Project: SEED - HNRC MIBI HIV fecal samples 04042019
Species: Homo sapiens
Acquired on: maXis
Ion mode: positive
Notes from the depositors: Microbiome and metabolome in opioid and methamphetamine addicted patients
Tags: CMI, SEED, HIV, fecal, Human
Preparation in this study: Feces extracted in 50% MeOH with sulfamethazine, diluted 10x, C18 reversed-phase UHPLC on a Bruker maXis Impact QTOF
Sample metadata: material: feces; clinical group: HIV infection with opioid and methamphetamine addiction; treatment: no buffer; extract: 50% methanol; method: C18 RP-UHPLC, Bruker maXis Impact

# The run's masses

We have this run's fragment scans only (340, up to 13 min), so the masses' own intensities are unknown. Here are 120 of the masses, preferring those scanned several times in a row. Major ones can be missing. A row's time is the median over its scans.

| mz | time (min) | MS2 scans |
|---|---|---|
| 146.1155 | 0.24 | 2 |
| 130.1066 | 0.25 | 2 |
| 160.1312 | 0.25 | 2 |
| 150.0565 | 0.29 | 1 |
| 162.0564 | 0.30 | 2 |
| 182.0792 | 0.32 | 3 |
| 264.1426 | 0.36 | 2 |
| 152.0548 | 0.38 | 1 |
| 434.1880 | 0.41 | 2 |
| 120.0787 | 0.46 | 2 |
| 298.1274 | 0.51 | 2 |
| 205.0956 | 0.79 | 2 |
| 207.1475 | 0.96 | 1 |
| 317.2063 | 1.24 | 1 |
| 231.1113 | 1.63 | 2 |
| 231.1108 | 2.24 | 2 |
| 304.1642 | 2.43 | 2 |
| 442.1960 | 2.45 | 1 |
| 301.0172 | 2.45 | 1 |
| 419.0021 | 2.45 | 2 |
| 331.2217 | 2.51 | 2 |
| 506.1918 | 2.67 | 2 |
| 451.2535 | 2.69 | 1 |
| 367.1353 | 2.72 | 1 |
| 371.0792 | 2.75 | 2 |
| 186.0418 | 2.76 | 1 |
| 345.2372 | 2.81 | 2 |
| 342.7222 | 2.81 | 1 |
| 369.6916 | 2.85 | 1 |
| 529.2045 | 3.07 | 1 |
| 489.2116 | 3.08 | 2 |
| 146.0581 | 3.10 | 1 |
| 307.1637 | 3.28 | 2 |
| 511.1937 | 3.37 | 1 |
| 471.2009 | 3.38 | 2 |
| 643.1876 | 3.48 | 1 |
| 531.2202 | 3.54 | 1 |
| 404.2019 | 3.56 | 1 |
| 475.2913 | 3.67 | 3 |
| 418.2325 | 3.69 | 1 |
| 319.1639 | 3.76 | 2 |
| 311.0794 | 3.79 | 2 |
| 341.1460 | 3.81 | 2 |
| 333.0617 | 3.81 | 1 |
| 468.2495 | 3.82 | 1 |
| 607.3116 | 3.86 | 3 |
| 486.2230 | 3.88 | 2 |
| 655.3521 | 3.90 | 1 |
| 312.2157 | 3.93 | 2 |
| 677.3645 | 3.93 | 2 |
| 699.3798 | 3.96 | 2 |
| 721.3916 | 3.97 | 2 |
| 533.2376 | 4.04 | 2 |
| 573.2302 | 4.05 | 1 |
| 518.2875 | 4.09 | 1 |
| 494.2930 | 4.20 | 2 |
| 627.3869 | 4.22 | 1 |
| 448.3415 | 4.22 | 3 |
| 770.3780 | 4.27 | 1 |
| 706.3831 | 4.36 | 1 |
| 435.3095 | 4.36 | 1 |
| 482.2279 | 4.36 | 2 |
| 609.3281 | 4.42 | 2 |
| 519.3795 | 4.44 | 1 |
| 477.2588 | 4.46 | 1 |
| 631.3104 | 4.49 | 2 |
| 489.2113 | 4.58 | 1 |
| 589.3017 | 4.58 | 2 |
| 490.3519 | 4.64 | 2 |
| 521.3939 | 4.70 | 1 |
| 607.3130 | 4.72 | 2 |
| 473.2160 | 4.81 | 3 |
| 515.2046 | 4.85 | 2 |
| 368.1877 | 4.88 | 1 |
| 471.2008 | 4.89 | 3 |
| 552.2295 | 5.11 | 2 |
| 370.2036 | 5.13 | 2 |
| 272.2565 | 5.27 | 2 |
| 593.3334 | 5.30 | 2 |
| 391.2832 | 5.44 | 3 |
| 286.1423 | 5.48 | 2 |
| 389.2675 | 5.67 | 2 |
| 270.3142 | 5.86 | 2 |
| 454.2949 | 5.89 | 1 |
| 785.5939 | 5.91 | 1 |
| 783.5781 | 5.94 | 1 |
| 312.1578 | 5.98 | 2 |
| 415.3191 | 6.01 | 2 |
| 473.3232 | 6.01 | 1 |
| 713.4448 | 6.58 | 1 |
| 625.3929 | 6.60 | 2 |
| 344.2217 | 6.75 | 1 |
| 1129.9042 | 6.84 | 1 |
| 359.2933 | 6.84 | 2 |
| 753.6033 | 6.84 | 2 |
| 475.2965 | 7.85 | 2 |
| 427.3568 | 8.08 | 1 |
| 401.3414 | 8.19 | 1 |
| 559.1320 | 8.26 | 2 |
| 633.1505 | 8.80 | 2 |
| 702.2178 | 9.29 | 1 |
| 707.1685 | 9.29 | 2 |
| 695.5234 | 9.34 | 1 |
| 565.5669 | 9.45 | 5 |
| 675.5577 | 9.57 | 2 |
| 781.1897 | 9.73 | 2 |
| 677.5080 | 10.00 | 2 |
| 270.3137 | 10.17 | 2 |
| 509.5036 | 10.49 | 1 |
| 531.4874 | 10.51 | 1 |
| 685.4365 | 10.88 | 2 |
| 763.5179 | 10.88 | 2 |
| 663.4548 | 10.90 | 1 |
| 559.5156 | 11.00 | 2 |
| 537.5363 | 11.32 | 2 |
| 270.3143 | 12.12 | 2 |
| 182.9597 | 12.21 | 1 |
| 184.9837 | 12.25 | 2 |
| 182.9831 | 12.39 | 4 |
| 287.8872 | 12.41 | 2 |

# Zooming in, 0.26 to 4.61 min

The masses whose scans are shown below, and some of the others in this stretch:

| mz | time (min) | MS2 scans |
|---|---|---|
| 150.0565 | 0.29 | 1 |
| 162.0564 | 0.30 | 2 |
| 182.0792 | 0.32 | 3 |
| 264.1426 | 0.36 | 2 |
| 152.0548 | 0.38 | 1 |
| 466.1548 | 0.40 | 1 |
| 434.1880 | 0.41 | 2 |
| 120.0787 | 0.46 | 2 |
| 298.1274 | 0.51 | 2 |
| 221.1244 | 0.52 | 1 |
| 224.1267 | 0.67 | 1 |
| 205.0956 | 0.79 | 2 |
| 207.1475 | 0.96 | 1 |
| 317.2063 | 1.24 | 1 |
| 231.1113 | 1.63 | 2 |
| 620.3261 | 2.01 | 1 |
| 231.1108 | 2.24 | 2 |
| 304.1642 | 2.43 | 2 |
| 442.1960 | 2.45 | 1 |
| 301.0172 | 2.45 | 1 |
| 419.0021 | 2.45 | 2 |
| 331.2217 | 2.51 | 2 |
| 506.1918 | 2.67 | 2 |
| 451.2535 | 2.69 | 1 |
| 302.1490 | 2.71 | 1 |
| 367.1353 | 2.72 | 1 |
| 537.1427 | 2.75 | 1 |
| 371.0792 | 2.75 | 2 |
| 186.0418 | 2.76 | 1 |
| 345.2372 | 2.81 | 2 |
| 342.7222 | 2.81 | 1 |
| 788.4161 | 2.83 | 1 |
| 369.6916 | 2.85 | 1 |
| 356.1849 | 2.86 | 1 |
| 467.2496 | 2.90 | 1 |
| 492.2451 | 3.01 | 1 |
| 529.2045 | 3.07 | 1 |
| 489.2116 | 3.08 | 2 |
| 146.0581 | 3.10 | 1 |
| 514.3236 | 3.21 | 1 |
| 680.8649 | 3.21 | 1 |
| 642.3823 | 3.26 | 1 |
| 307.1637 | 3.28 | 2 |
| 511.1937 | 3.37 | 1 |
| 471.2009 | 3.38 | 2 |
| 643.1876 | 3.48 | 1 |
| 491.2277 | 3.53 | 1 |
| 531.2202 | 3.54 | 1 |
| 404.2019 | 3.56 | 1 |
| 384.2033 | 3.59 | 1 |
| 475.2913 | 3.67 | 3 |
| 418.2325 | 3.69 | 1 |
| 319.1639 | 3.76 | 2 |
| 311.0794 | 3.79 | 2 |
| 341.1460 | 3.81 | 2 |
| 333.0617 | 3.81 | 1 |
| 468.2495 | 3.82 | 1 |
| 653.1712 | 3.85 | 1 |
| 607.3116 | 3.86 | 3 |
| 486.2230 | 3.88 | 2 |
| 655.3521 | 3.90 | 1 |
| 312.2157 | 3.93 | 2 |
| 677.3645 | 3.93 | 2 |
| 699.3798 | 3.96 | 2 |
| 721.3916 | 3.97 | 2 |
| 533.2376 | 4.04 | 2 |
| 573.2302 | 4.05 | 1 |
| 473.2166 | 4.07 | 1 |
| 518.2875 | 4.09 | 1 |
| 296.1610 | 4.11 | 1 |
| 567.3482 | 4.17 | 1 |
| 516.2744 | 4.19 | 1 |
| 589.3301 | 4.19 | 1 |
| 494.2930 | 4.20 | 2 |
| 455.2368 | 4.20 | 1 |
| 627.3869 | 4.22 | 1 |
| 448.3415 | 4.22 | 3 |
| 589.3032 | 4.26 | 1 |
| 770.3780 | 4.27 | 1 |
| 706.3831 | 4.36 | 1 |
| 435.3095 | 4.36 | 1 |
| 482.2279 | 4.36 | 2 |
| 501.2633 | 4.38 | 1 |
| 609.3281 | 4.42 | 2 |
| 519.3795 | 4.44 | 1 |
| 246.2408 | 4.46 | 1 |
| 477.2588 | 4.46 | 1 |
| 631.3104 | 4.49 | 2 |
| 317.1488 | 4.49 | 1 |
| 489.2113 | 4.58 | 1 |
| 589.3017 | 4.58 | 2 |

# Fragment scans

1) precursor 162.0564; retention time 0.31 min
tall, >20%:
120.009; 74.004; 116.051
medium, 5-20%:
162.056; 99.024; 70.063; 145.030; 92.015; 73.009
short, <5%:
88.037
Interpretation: Likely formula C6H11NO2S ([M+H]+, ion C6H12NO2S+). Class: Carboxylic acids and derivatives.
Annotated peaks: 162.056 = precursor; 145.030 = C6H9O2S+; 120.009 = C3H6NO2S+; 116.051 = C5H10NS+; 99.024 = C5H7S+; 92.015 = C2H6NOS+; 88.037 = C3H6NO2+; 74.004 = C2H4NS+; 73.009 = C3H5S+; 70.063 = C4H8N+
Structure candidates for C6H11NO2S [M+H]+, most likely first: S-allyl-L-cysteine, C=CCSCC(N)C(=O)O (37%); none of these (63%)

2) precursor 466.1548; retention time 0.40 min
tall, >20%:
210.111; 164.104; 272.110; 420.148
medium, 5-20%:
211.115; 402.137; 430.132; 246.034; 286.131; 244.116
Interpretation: Ion formula C18H28NO13+; adduct and structure open. Class: Carboxylic acids and derivatives.
Annotated peaks: 430.132 = C18H24NO11+; 420.148 = C17H26NO11+; 402.137 = C17H24NO10+; 272.110 = C12H18NO6+; 244.116 = C11H18NO5+; 210.111 = C11H16NO3+; 164.104 = C10H14NO+

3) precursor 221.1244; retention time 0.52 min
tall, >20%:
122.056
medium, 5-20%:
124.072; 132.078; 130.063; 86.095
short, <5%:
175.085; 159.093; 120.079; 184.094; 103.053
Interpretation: Best ion formula, uncertain: C10H18N2NaO2+. Another ion of the same compound would help confirm this.
Annotated peaks: 124.072 = C5H11NNaO+; 122.056 = C5H9NNaO+; 120.079 = C8H10N+; 103.053 = C8H7+; 86.095 = C5H12N+

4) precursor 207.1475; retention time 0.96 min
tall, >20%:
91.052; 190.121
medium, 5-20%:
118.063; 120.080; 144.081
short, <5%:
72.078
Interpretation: Likely formula C12H18N2O ([M+H]+, ion C12H19N2O+). Class: Benzene and substituted derivatives.
Annotated peaks: 190.121 = C12H16NO+; 144.081 = C10H10N+; 120.080 = C8H10N+; 118.063 = C8H8N+; 91.052 = C7H7+
Structure candidates for C12H18N2O [M+H]+, most likely first: N-(4-aminobutyl)-2-phenylacetamide, NCCCCNC(=O)Cc1ccccc1 (in silico) (21%); none of these (79%)

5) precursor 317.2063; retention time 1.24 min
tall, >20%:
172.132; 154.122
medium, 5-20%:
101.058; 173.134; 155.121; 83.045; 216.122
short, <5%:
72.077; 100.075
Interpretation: Likely formula C15H28N2O5 ([M+H]+, ion C15H29N2O5+). Class: Carboxylic acids and derivatives.
Annotated peaks: 216.122 = C10H18NO4+; 172.132 = C9H18NO2+; 154.122 = C9H16NO+; 101.058 = C5H9O2+; 100.075 = C5H10NO+
Structure candidates for C15H28N2O5 [M+H]+, most likely first: CCC(O)CC(=O)NC(C(=O)NC(C(=O)O)C(C)C)C(C)C (in silico) (12%); none of these (88%)

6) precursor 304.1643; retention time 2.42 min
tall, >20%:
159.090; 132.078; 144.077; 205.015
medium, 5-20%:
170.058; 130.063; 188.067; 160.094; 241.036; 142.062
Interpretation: Tentatively tryptophylvaline, CC(C)C(NC(=O)C(N)Cc1c[nH]c2ccccc12)C(=O)O or a related isomer (C16H21N3O3, [M+H]+). Class: Carboxylic acids and derivatives.
Annotated peaks: 188.067 = C11H10NO2+; 170.058 = C11H8NO+; 159.090 = C10H11N2+; 132.078 = C9H10N+; 130.063 = C9H8N+

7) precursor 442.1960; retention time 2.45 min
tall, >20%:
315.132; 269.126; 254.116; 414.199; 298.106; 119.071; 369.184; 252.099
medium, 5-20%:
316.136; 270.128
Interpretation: Likely formula C23H27N3O6 ([M+H]+, ion C23H28N3O6+). Class: Carboxylic acids and derivatives.
Annotated peaks: 414.199 = C22H28N3O5+; 298.106 = C17H16NO4+; 269.126 = C16H17N2O2+; 254.116 = C16H16NO2+; 252.099 = C16H14NO2+
Structure candidates for C23H27N3O6 [M+H]+, most likely first: CC(C)C1NC(=O)C(N)Cc2ccc(O)c(c2)Oc2ccc(cc2)CC(C(=O)O)NC1=O (in silico) (17%); none of these (83%)

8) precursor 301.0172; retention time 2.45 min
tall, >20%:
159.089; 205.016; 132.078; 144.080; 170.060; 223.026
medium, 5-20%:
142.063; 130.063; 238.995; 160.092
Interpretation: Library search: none. Formula candidates: C10H12ClFKN2O3+ 0.08.

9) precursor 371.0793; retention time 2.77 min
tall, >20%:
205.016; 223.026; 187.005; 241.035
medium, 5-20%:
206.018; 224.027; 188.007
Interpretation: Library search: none. Formula candidates: C17H15N4O4S+ 0.27.

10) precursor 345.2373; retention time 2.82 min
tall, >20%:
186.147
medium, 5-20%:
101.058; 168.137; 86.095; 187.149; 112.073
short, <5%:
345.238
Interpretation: Likely formula C17H32N2O5 ([M+H]+, ion C17H33N2O5+). Class: Carboxylic acids and derivatives.
Annotated peaks: 345.238 = precursor; 186.147 = C10H20NO2+; 168.137 = C10H18NO+; 112.073 = C6H10NO+; 101.058 = C5H9O2+; 86.095 = C5H12N+

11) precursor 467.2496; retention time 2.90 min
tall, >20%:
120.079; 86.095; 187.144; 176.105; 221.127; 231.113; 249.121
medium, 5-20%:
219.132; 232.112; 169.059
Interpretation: Likely formula C22H34N4O7 ([M+H]+, ion C22H35N4O7+). Class: Polypeptides.
Annotated peaks: 249.121 = C13H17N2O3+; 232.112 = C17H14N+; 231.113 = C18H15+; 221.127 = C12H17N2O2+; 219.132 = C9H19N2O4+; 187.144 = C14H19+; 176.105 = C11H14NO+; 169.059 = C7H9N2O3+; 120.079 = C8H10N+; 86.095 = C5H12N+
Structure candidates for C22H34N4O7 [M+H]+, most likely first: CC(C)CC(NC(=O)C(NC(=O)C(N)Cc1ccccc1)C(C)O)C(=O)NC(CO)C(=O)O (in silico) (16%); CCC(C)C(NC(=O)C(NC(=O)C(N)Cc1ccccc1)C(C)O)C(=O)NC(CO)C(=O)O (in silico) (7%); none of these (77%)

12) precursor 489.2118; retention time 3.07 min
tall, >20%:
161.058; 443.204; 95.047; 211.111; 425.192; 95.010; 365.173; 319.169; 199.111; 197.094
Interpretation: Best ion formula, uncertain: C26H33O9+.
Annotated peaks: 443.204 = C25H31O7+; 425.192 = C25H29O6+; 319.169 = C15H27O7+; 211.111 = C15H15O+; 199.111 = C14H15O+; 197.094 = C14H13O+; 161.058 = C10H9O2+; 95.047 = C6H7O+; 95.010 = C5H3O2+
Structure candidates for C26H32O9 [M+H]+, most likely first: Ichangin, CC(C)(O)C1CC(=O)C2(C)C(CCC3(C)C(c4ccoc4)OC(=O)C4OC432)C12COC(=O)CC2O (23%); Limonoate A-ring-lactone, CC1(C)OC2CC(=O)OCC23C1CC(=O)C1(C)C3CCC(C)(C(O)c2ccoc2)C12OC2C(=O)O (6%); isolimonoic acid, CC1(C)OCC2(C(O)CC(=O)O)C1CC(=O)C1(C)C2CCC2(C)C(c3ccoc3)OC(=O)C3OC321 (5%); none of these (66%)

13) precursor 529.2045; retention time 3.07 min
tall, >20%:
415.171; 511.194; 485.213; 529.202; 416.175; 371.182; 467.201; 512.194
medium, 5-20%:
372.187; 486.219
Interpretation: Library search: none. Formula candidates: C27H30N4NaO6+ 0.24. Mass differences fit H2O to 511.194, CO2 to 485.213.

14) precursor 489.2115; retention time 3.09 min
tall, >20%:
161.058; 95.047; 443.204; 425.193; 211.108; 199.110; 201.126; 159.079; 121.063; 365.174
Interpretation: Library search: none. No confident formula. Mass differences fit CH2O2 to 443.204, CH2O2 + H2O to 425.193.

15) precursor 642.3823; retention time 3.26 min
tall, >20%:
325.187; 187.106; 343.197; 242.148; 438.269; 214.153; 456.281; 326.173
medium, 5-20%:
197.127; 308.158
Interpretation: Likely formula C29H51N7O9 ([M+H]+, ion C29H52N7O9+).
Annotated peaks: 325.187 = C20H25N2O2+; 242.148 = C11H20N3O3+; 214.153 = C10H20N3O2+; 197.127 = C10H17N2O2+; 187.106 = C8H15N2O3+

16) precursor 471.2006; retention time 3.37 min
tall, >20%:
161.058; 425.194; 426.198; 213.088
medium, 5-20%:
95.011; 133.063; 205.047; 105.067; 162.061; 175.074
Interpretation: Level 3: C26H30O8 | [M+H]+ | Limonin or isomer | C12CC(=O)OCC13C(CC(=O)C1(C)C3CCC3(C)C(c4ccoc4)OC(=O)C4OC431)C(C)(C)O2. (Prenol lipids).
Annotated peaks: 425.194 = C25H29O6+; 213.088 = C14H13O2+; 205.047 = C11H9O4+; 175.074 = C11H11O2+; 161.058 = C10H9O2+; 133.063 = C9H9O+; 105.067 = C8H9+; 95.011 = C5H3O2+

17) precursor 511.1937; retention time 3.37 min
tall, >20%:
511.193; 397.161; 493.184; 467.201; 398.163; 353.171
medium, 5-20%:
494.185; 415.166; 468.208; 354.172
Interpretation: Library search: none. No confident formula. Mass differences fit CO2 to 467.201.

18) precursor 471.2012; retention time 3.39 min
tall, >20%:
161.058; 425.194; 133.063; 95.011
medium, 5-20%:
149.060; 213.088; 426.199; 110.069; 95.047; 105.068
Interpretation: [M+H]+ of C26H30O8; best candidate, uncertain: Limonin, CC1(C)OC2CC(=O)OCC23C1CC(=O)C1(C)C3CCC2(C)C(c3ccoc3)OC(=O)C3OC321.
Annotated peaks: 425.194 = C25H29O6+; 213.088 = C14H13O2+; 161.058 = C10H9O2+; 149.060 = C9H9O2+; 133.063 = C9H9O+; 105.068 = C8H9+; 95.047 = C6H7O+; 95.011 = C5H3O2+
Structure candidates for C26H30O8 [M+H]+, most likely first: Limonin, CC1(C)OC2CC(=O)OCC23C1CC(=O)C1(C)C3CCC2(C)C(c3ccoc3)OC(=O)C3OC321 (58%); none of these (42%)

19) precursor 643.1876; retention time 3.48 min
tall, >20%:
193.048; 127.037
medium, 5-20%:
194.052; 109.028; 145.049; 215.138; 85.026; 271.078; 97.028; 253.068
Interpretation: Likely formula C28H34O17 ([M+H]+, ion C28H35O17+).
Annotated peaks: 271.078 = C12H15O7+; 253.068 = C12H13O6+; 193.048 = C10H9O4+; 145.049 = C6H9O4+; 127.037 = C6H7O3+; 109.028 = C6H5O2+; 97.028 = C5H5O2+; 85.026 = C4H5O2+

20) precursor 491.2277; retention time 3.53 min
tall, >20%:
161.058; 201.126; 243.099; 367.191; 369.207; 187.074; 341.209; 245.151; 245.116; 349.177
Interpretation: Likely formula C26H34O9 ([M+H]+, ion C26H35O9+).
Annotated peaks: 349.177 = C23H25O3+; 341.209 = C22H29O3+; 245.151 = C16H21O2+; 245.116 = C15H17O3+; 243.099 = C15H15O3+; 201.126 = C14H17O+; 187.074 = C12H11O2+; 161.058 = C10H9O2+
Structure candidates for C26H34O9 [M+H]+, most likely first: Deacetylnomilinic acid, CC(C)(O)C1CC(=O)C2(C)C(CCC3(C)C(c4ccoc4)OC(=O)C4OC432)C1(C)C(O)CC(=O)O (18%); Terreusterpene D, C=C1CC2C3(C)CCC(=O)C(C)(C)C3C(=O)C3(O)OC(=O)C(C1(C)C(=O)C(C)(O)C(=O)OC)C23C (12%); COC(=O)C(O)C1C(C)(C)OC(=O)CC2OC34CC(=O)OC(c5ccoc5)C3(C)CCC(C4)C21C (3%); none of these (67%)

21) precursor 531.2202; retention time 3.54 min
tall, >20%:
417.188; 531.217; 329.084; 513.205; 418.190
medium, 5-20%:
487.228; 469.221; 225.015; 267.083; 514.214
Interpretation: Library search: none. Formula candidates: C28H35O10+ 0.55. Assuming C28H35O10+: fragment formulas: 513.205 C28H33O9+, 487.228 C27H35O8+, 469.221 C27H33O7+, 417.188 C23H29O7+, 329.084 C14H17O9+, 267.083 C13H15O6+. Mass differences fit H2O to 513.205, CO2 to 487.228.

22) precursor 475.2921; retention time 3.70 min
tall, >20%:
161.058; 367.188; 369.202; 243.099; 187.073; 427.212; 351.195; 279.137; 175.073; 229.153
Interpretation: Likely formula C25H38N4O5 ([M+H]+, ion C25H39N4O5+). This scan alone may not settle the call.
Annotated peaks: 369.202 = C23H29O4+; 367.188 = C23H27O4+; 351.195 = C23H27O3+; 243.099 = C15H15O3+; 229.153 = C11H21N2O3+; 187.073 = C12H11O2+; 175.073 = C11H11O2+; 161.058 = C10H9O2+
Structure candidates for C25H38N4O5 [M+H]+, most likely first: CCC(C)C(NC(=O)C1CCCN1C(=O)C(Cc1ccccc1)NC(=O)C(N)C(C)C)C(=O)O (in silico) (11%); CC(C)CC(NC(=O)C1CCCN1C(=O)C(Cc1ccccc1)NC(=O)C(N)C(C)C)C(=O)O (in silico) (4%); none of these (85%)

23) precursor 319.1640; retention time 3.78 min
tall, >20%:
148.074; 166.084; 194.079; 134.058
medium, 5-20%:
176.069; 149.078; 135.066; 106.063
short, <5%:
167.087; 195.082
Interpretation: Likely formula C17H22N2O4 ([M+H]+, ion C17H23N2O4+).
Annotated peaks: 194.079 = C10H12NO3+; 176.069 = C10H10NO2+; 166.084 = C9H12NO2+; 148.074 = C9H10NO+; 134.058 = C8H8NO+; 106.063 = C7H8N+

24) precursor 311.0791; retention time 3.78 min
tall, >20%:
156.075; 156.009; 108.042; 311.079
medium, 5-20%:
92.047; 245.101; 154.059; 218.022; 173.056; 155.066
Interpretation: Likely Sulfadimethoxine, COc1cc(NS(=O)(=O)c2ccc(N)cc2)nc(OC)n1 (C12H14N4O4S, [M+H]+). Class: Benzene and substituted derivatives.
Annotated peaks: 311.079 = precursor; 245.101 = C12H13N4O2+; 218.022 = C6H8N3O4S+ (*S(=O)(=O)Nc1cc(OC)nc(OC)n1); 156.075 = C6H10N3O2+ (*Nc1cc(OC)nc(OC)n1); 156.009 = C6H6NO2S+ (*S(=O)(=O)c1ccc(N)cc1); 154.059 = C6H8N3O2+ (*Nc1cc(OC)nc(OC)n1); 108.042 = C6H6NO+; 92.047 = C6H6N+ (*c1ccc(N)cc1)
Structure candidates for C12H14N4O4S [M+H]+, most likely first: Sulfadimethoxine, COc1cc(NS(=O)(=O)c2ccc(N)cc2)nc(OC)n1 (79%); sulphamoprine, COc1cc(OC)nc(NS(=O)(=O)c2ccc(N)cc2)n1 (9%); Sulfadoxine, COc1ncnc(NS(=O)(=O)c2ccc(N)cc2)c1OC (5%); none of these (7%)

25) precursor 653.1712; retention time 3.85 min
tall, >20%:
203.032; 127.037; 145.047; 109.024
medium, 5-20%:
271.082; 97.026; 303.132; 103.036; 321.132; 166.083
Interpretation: Likely formula C29H32O17 ([M+H]+, ion C29H33O17+). Class: Saccharolipids.
Annotated peaks: 321.132 = C17H21O6+; 303.132 = C21H19O2+; 203.032 = C11H7O4+; 145.047 = C6H9O4+; 127.037 = C6H7O3+; 97.026 = C5H5O2+

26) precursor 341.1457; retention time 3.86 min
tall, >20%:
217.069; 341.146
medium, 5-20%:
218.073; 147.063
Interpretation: Comes out with scan 23, and the two masses fit one molecule, C17H22N2O4, as [M+H]+ there and [M+Na]+ here. The ion is then C17H22N2NaO4+.
Annotated peaks: 341.146 = precursor; 147.063 = C6H11O4+

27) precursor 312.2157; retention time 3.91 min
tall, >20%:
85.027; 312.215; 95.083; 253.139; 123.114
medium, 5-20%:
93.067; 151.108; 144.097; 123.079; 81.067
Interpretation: Ion formula C17H30NO4+; adduct and structure open. This scan alone may not settle the call.
Annotated peaks: 312.215 = precursor; 253.139 = C14H21O4+; 151.108 = C10H15O+; 123.079 = C8H11O+; 95.083 = C7H11+; 85.027 = C4H5O2+

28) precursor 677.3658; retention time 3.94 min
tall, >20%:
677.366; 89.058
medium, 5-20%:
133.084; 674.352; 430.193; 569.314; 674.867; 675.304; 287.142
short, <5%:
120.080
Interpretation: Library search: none. No confident formula. By mass alone: 120.080 C8H10N+, 89.058 C4H9O2+. Commonly read as 120.080 (phenylalanine immonium), 89.058 (polyethylene glycol unit), though other structures fit.

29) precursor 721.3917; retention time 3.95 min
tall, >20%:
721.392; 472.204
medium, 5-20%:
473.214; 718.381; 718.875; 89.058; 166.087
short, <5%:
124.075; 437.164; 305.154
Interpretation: Best ion formula, uncertain: C43H53N4O6+. This scan alone may not settle the call.
Annotated peaks: 721.392 = precursor; 472.204 = C29H30NO5+; 437.164 = C24H25N2O6+; 124.075 = C7H10NO+

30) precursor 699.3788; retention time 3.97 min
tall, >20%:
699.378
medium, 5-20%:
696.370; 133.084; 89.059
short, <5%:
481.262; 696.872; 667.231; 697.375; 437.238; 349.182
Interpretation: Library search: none. No confident formula. By mass alone: 89.059 C4H9O2+. Commonly read as 89.059 (polyethylene glycol unit), though other structures fit.

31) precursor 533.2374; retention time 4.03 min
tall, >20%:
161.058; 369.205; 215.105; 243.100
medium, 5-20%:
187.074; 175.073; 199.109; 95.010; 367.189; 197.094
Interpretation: Tentatively Nomilinic acid, CC(=O)OC(CC(=O)O)C1(C)C(C(C)(C)O)CC(=O)C2(C)C1CCC1(C)C(c3ccoc3)OC(=O)C3OC312 or a related isomer (C28H36O10, [M+H]+).
Annotated peaks: 243.100 = C15H15O3+; 215.105 = C14H15O2+; 199.109 = C14H15O+; 197.094 = C14H13O+; 187.074 = C12H11O2+; 175.073 = C11H11O2+; 161.058 = C10H9O2+; 95.010 = C5H3O2+
Structure candidates for C28H36O10 [M+H]+, most likely first: Nomilinic acid, CC(=O)OC(CC(=O)O)C1(C)C(C(C)(C)O)CC(=O)C2(C)C1CCC1(C)C(c3ccoc3)OC(=O)C3OC312 (30%); CC(=O)OC(C)(C)C1C(=O)CC2(C)C(CCC3(C)C(c4ccoc4)OC(=O)C4OC432)C1(C)C(O)CC(=O)O (6%); CC(=O)OC1CC2C(C)(C)OC(=O)CC(O)C2(C)C2C(O)CC3(C)C(c4ccoc4)OC(=O)C4OC43C12C (5%); none of these (59%)

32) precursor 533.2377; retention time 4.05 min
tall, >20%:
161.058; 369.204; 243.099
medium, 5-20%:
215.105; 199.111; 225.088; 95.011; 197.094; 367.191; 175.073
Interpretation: Tentatively Nomilinic acid, CC(=O)OC(CC(=O)O)C1(C)C(C(C)(C)O)CC(=O)C2(C)C1CCC1(C)C(c3ccoc3)OC(=O)C3OC312 or a related isomer (C28H36O10, [M+H]+).
Annotated peaks: 367.191 = C16H31O9+; 243.099 = C15H15O3+; 225.088 = C15H13O2+; 215.105 = C14H15O2+; 199.111 = C14H15O+; 197.094 = C14H13O+; 175.073 = C11H11O2+; 161.058 = C10H9O2+; 95.011 = C5H3O2+
Structure candidates for C28H36O10 [M+H]+, most likely first: Nomilinic acid, CC(=O)OC(CC(=O)O)C1(C)C(C(C)(C)O)CC(=O)C2(C)C1CCC1(C)C(c3ccoc3)OC(=O)C3OC312 (29%); CC(=O)OC(C)(C)C1C(=O)CC2(C)C(CCC3(C)C(c4ccoc4)OC(=O)C4OC432)C1(C)C(O)CC(=O)O (6%); CC(=O)OC1CC2C(C)(C)OC(=O)CC(O)C2(C)C2C(O)CC3(C)C(c4ccoc4)OC(=O)C4OC43C12C (5%); none of these (60%)

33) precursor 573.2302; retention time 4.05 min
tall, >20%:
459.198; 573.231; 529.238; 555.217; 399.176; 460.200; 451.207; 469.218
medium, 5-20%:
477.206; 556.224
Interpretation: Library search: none. Formula candidates: C30H37O11+ 0.77; C28H38NaO11+ 0.14. Assuming C30H37O11+: assigned ions: 555.217 C30H35O10+, 529.238 C29H37O9+, 477.206 C25H33O9+, 469.218 C27H33O7+, 459.198 C25H31O8+, 451.207 C27H31O6+, 399.176 C23H27O6+. Mass differences fit H2O to 555.217, CO2 to 529.238.

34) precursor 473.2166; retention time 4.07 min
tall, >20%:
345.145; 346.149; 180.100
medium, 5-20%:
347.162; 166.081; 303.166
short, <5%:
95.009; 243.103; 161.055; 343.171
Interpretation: Ion formula C26H33O8+; adduct and structure open. This scan alone may not settle the call.
Annotated peaks: 347.162 = C23H23O3+; 345.145 = C23H21O3+; 343.171 = C17H27O7+; 243.103 = C8H19O8+

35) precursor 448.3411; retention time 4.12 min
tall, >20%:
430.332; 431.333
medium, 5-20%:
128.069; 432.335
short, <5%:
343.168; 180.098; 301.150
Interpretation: Ion formula C27H46NO4+; adduct and structure open. This scan alone may not settle the call.

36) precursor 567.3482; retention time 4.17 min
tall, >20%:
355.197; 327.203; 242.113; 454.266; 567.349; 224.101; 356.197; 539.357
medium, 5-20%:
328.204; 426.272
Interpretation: Likely formula C27H46N6O7 ([M+H]+, ion C27H47N6O7+). Class: Carboxylic acids and derivatives.
Annotated peaks: 567.349 = precursor; 426.272 = C25H36N3O3+; 355.197 = C16H27N4O5+; 327.203 = C20H27N2O2+; 224.101 = C10H14N3O3+
Structure candidates for C27H46N6O7 [M+H]+, most likely first: Cyclo(glycylleucylvalylleucylprolylseryl), CC(C)CC1N=C(O)C(C(C)C)N=C(O)C(CC(C)C)N=C(O)CN=C(O)C(CO)N=C(O)C2CCCN2C1=O (9%); CCC(C)C1NC(=O)CNC(=O)C(CO)NC(=O)C2CCCN2C(=O)C(C(C)CC)NC(=O)C(C(C)C)NC1=O (in silico) (6%); none of these (85%)

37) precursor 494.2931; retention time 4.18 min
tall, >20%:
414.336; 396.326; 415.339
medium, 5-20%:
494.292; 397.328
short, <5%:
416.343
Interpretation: Likely formula C27H43NO5S ([M+H]+, ion C27H44NO5S+).
Annotated peaks: 494.292 = precursor; 414.336 = C27H44NO2+; 396.326 = C27H42NO+

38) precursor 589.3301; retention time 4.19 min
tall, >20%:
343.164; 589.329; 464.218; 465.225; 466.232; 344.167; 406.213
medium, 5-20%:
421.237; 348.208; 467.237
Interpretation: Comes out with scan 36, and the two masses fit one molecule, C27H46N6O7, as [M+H]+ there and [M+Na]+ here. The ion is then C27H46N6NaO7+.
Annotated peaks: 589.329 = precursor; 406.213 = C20H33NNaO6+

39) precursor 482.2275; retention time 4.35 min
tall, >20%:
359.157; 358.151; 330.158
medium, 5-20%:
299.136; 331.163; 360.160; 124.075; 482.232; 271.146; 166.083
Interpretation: Likely formula C26H31N3O6 ([M+H]+, ion C26H32N3O6+). Class: Tetrapyrroles and derivatives.
Annotated peaks: 330.158 = C21H20N3O+; 299.136 = C17H19N2O3+; 271.146 = C21H19+; 166.083 = C9H12NO2+; 124.075 = C7H10NO+

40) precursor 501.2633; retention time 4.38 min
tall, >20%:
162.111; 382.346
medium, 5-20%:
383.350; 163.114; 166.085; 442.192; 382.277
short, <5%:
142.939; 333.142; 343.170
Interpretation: Best ion formula, uncertain: C26H37N4O6+. Another ion of the same compound would help confirm this.
Annotated peaks: 442.192 = C23H28N3O6+; 382.277 = C24H36N3O+; 333.142 = C17H21N2O5+; 166.085 = C9H12NO2+; 162.111 = C7H16NO3+

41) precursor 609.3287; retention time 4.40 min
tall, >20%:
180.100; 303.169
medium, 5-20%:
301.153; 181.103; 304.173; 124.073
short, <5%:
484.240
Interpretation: Likely formula C33H44N4O7 ([M+H]+, ion C33H45N4O7+). Class: Tetrapyrroles and derivatives.
Annotated peaks: 180.100 = C10H14NO2+; 124.073 = C7H10NO+

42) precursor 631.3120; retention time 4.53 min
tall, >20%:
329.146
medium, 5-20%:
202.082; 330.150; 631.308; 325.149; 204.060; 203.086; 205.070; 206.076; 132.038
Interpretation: Comes out with scan 41, and together they fit one molecule, C33H44N4O7, as [M+H]+ there and [M+Na]+ here. So this ion is probably C33H44N4NaO7+.
Annotated peaks: 631.308 = precursor; 132.038 = C3H6N3O3+
Structure candidates for C33H44N4O7 [M+Na]+, most likely first: CCC1=C(C)C(Cc2[nH]c(Cc3[nH]c(CC4NC(=O)C(C)=C4CCO)c(C)c3CCC(=O)O)c(CCC(=O)O)c2C)NC1=O (25%); none of these (75%)

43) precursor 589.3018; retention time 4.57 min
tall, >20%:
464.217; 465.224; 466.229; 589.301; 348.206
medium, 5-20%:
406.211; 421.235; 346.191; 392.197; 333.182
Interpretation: Likely formula C33H40N4O6 ([M+H]+, ion C33H41N4O6+). Class: Tetrapyrroles and derivatives.
Annotated peaks: 589.301 = precursor; 465.224 = C28H33O6+; 392.197 = C28H26NO+; 333.182 = C23H25O2+
Structure candidates for C33H40N4O6 [M+H]+, most likely first: CC=C1C(=CC2=NC(=Cc3[nH]c(CC4NC(=O)C(CC)=C4C)c(C)c3CCC(=O)O)C(CCC(=O)O)=C2C)NC(=O)C1C (in silico) (13%); none of these (87%)

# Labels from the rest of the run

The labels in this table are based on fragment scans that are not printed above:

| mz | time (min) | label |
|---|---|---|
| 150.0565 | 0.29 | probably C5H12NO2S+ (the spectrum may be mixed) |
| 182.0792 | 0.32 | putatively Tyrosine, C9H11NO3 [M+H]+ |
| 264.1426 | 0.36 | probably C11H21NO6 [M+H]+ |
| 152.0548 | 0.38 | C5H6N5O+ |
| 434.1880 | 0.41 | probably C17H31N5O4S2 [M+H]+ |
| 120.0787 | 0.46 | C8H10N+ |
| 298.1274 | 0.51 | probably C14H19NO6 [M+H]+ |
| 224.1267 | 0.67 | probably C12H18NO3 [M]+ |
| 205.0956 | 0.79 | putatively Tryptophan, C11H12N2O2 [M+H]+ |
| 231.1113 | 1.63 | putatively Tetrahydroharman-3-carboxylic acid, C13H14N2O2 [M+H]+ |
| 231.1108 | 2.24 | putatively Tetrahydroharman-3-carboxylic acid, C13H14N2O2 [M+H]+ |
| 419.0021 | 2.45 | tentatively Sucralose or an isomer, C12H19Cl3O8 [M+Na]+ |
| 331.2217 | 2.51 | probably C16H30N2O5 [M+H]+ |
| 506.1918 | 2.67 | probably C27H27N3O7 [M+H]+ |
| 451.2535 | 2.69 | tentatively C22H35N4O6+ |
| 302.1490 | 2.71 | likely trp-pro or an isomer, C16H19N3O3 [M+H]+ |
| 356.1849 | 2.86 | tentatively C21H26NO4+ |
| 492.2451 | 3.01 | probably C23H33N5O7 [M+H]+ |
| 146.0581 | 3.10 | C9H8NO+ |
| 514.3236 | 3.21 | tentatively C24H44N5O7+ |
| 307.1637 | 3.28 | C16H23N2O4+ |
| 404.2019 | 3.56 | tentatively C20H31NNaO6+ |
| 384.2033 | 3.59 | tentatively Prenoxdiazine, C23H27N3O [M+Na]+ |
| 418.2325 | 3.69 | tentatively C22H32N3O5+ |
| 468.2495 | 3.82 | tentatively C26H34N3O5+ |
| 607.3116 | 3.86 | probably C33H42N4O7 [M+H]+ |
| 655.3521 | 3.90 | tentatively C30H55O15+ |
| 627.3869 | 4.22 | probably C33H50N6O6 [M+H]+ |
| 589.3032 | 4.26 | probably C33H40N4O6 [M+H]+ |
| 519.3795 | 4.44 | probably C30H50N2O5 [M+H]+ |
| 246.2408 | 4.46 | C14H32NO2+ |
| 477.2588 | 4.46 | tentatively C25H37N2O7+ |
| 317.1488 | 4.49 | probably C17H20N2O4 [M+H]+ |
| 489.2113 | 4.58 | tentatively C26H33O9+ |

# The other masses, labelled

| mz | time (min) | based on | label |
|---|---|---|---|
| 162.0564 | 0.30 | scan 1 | probably C6H11NO2S [M+H]+ |
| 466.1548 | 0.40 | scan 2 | C18H28NO13+ |
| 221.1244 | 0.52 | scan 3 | tentatively C10H18N2NaO2+ |
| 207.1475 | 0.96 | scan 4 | probably C12H18N2O [M+H]+ |
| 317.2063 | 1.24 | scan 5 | probably C15H28N2O5 [M+H]+ |
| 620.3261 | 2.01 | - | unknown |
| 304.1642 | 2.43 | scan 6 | tentatively tryptophylvaline or an isomer, C16H21N3O3 [M+H]+ |
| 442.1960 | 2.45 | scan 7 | probably C23H27N3O6 [M+H]+ |
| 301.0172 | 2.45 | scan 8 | unknown |
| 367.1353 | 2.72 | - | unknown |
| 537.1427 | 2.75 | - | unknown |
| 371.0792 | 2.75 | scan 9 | unknown |
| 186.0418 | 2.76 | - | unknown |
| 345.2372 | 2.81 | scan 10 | probably C17H32N2O5 [M+H]+ |
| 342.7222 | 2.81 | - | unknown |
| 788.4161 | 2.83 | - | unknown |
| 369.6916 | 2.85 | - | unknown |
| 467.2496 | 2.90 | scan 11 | probably C22H34N4O7 [M+H]+ |
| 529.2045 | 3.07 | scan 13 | unknown |
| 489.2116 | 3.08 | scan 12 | tentatively C26H33O9+ |
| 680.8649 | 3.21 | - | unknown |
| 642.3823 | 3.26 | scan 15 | probably C29H51N7O9 [M+H]+ |
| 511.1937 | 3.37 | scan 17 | unknown |
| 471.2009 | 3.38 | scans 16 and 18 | tentatively Limonin or an isomer, C26H30O8 [M+H]+ |
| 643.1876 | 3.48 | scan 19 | probably C28H34O17 [M+H]+ |
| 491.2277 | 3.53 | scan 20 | probably C26H34O9 [M+H]+ |
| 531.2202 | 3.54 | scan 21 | unknown |
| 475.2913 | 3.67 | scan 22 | probably C25H38N4O5 [M+H]+ |
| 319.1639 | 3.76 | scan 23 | probably C17H22N2O4 [M+H]+ |
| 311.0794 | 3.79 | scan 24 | likely Sulfadimethoxine, C12H14N4O4S [M+H]+, often an added standard |
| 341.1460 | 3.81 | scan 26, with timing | probably [M+Na]+ of the molecule that gives 319.1639 (C17H22N2O4) |
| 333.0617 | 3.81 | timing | probably [M+Na]+ of the molecule that gives 311.0794 (likely Sulfadimethoxine), often an added standard |
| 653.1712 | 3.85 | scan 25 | probably C29H32O17 [M+H]+ |
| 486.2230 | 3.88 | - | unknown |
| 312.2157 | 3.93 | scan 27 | probably C17H30NO4+ |
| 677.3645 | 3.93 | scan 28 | unknown |
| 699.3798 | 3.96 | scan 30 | unknown |
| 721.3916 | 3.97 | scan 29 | tentatively C43H53N4O6+ |
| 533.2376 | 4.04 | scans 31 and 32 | tentatively Nomilinic acid or an isomer, C28H36O10 [M+H]+ |
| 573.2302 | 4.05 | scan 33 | unknown |
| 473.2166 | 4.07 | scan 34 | probably C26H33O8+ |
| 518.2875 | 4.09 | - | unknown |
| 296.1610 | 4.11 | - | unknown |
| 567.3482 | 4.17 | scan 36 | probably C27H46N6O7 [M+H]+ |
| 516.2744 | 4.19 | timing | probably [M+Na]+ of the molecule that gives 494.2930 (C27H43NO5S) |
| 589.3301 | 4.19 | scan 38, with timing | probably [M+Na]+ of the molecule that gives 567.3482 (C27H46N6O7) |
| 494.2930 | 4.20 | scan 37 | probably C27H43NO5S [M+H]+ |
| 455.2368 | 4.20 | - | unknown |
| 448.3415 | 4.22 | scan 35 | probably C27H46NO4+ |
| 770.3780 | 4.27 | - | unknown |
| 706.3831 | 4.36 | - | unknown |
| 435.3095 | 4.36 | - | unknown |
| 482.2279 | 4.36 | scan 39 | probably C26H31N3O6 [M+H]+ |
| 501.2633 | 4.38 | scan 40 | tentatively C26H37N4O6+ |
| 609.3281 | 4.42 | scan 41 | probably C33H44N4O7 [M+H]+ |
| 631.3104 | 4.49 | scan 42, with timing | probably [M+Na]+ of the molecule that gives 609.3281 (C33H44N4O7) |
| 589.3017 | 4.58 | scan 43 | probably C33H40N4O6 [M+H]+ |

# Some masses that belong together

- At 3.76 min, 2 masses probably come from one molecule, C17H22N2O4: 319.1639 [M+H]+ and 341.1460 [M+Na]+.
- At 3.79 min, 2 masses probably come from one molecule, likely Sulfadimethoxine (C12H14N4O4S), often an added standard: 311.0794 [M+H]+ and 333.0617 [M+Na]+.
- At 4.17 min, 2 masses probably come from one molecule, C27H46N6O7: 567.3482 [M+H]+ and 589.3301 [M+Na]+.
- At 4.20 min, 2 masses probably come from one molecule, C27H43NO5S: 494.2930 [M+H]+ and 516.2744 [M+Na]+.
- At 4.42 min, 2 masses probably come from one molecule, C33H44N4O7: 609.3281 [M+H]+ and 631.3104 [M+Na]+.